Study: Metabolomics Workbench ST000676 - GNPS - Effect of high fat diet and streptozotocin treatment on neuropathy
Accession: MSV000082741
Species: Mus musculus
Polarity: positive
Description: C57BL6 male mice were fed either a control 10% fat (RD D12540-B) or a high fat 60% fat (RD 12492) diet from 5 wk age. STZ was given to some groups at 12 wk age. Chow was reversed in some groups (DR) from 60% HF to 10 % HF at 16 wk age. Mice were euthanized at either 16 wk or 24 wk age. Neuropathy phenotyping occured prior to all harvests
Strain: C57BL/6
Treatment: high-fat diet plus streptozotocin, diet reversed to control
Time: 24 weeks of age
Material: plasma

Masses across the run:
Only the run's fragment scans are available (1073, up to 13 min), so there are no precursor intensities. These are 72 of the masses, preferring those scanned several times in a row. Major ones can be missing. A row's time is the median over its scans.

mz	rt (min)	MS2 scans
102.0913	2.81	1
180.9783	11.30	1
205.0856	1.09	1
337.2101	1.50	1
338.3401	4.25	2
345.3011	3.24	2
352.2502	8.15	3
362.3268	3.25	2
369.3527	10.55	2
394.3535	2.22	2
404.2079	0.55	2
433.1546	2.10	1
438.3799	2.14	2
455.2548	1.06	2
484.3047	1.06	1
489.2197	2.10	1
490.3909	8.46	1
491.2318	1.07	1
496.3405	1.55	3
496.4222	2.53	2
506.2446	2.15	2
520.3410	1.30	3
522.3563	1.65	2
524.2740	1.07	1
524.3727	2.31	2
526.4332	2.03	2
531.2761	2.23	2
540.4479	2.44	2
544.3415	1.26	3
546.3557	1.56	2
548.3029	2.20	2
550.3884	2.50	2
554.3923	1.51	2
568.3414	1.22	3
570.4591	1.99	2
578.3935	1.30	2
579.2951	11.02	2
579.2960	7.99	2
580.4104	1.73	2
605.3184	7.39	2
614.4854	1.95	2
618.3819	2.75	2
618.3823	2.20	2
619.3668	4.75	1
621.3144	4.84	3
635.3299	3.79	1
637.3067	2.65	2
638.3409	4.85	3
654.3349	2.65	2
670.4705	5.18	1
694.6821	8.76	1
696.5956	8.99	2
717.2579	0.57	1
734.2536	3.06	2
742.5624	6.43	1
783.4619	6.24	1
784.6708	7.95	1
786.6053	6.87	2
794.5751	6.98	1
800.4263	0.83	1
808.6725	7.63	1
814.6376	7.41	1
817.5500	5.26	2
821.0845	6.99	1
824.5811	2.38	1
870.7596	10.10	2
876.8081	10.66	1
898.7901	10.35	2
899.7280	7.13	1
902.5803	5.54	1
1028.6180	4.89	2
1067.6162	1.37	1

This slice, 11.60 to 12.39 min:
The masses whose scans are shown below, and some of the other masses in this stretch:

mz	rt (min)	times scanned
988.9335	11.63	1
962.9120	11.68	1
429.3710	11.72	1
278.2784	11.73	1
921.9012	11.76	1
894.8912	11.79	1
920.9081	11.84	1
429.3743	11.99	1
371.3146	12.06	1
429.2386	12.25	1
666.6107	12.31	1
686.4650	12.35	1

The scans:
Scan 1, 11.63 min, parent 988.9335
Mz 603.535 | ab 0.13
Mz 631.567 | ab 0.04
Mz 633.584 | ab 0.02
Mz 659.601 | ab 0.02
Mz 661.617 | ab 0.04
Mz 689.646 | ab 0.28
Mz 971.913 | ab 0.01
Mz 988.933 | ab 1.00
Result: Fragment formulas: 689.646 C45H85O4+, 661.617 C43H81O4+, 659.601 C43H79O4+, 633.584 C41H77O4+, 631.567 C41H75O4+, 603.535 C39H71O4+. triacylglycerol; TG 60:2; C63H118O6; [M+NH4]+. Sum composition; the individual chains are not resolved.

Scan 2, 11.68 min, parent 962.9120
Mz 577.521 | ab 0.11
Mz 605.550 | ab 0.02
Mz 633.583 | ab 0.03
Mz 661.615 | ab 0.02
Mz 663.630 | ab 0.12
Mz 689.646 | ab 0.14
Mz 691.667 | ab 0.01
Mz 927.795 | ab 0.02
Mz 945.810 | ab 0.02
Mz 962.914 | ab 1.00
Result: Assigned ions: 689.646 C45H85O4+, 663.630 C43H83O4+, 577.521 C37H69O4+. triacylglycerol; TG 58:1; C61H116O6; [M+NH4]+.

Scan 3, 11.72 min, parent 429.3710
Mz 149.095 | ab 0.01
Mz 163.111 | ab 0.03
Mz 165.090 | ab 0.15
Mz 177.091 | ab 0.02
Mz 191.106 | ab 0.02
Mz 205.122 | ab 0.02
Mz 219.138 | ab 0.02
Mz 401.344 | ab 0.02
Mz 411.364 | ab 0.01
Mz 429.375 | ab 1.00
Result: Assigned ions: 165.090 C10H13O2+, 163.111 C11H15O+. Ion formula C29H49O2+; adduct and structure open. Class: Prenol lipids.
Chance of each structure: 12% Cc1c(C)c2c(c(C)c1O)C=CC(C)(CCCC(C)CCCC(C)CCCC(C)C)O2 as [M+H]+; 9% Tocopherylquinone, CC1=C(C)C(=O)C(CCC(C)(O)CCCC(C)CCCC(C)CCCC(C)C)=C(C)C1=O as [M+H-H2O]+; 4% Cc1c(C)c2c(c(C)c1O)CCC(C)(CCCC(C)CCCC(C)CCCC(C)(C)O)O2 as [M+H-H2O]+; 3% 13-hydroxy-alpha-tocopherol, Cc1c(C)c2c(c(C)c1O)CCC(C)(CCCC(C)CCCC(C)CCCC(C)CO)O2 as [M+H-H2O]+; 72% something else

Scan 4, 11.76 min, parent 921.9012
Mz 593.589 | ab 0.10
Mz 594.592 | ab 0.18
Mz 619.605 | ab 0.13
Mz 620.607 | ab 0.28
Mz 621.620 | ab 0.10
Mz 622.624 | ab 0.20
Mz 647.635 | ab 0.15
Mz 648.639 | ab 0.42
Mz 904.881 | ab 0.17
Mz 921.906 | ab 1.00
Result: Tentative composition C59H118NO5+.

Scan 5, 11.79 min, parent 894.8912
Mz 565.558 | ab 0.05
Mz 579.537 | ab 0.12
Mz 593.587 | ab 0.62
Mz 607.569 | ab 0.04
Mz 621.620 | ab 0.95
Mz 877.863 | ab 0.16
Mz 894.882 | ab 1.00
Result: Tentative composition C57H116NO5+.

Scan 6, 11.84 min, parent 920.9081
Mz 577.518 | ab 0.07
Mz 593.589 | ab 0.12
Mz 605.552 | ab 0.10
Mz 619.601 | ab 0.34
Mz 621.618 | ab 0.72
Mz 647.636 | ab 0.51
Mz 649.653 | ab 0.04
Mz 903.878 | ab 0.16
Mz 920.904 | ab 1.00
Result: Tentative composition C59H118NO5+.

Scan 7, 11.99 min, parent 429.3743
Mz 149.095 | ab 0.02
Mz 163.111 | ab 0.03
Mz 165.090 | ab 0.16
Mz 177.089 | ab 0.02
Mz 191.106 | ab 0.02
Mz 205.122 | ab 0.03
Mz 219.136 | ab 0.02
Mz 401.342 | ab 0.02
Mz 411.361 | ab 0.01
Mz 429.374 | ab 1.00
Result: Ion formula C29H49O2+; adduct and structure open.

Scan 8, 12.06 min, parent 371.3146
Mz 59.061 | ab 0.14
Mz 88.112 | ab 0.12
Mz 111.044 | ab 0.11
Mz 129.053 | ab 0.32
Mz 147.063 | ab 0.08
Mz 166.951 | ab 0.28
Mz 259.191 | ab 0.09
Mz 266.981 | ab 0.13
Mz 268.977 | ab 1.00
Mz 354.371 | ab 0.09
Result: Small ions: 88.112 C5H14N+, 59.061 C2H7N2+. No formula scored well. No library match.

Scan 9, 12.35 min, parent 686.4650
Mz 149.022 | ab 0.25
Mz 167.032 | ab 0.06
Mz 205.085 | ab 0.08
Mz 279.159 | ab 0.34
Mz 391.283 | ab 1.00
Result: Tentative composition C40H64NO8+. This ion alone may not settle the call.

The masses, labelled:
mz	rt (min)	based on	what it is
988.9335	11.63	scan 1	TG 60:2, C63H118O6 [M+NH4]+
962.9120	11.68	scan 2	TG 58:1, C61H116O6 [M+NH4]+
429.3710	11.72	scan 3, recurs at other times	C29H49O2+ (perhaps background, or a peak's tail)
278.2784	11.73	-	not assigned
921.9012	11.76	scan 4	perhaps an isotope peak of C59H118NO5+
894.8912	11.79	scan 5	tentatively C57H116NO5+
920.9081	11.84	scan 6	tentatively C59H118NO5+
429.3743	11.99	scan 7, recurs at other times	C29H49O2+ (perhaps background, or a peak's tail)
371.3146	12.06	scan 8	not assigned
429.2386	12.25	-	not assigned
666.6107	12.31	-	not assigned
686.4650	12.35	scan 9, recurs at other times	tentatively C40H64NO8+ (perhaps background, or a peak's tail)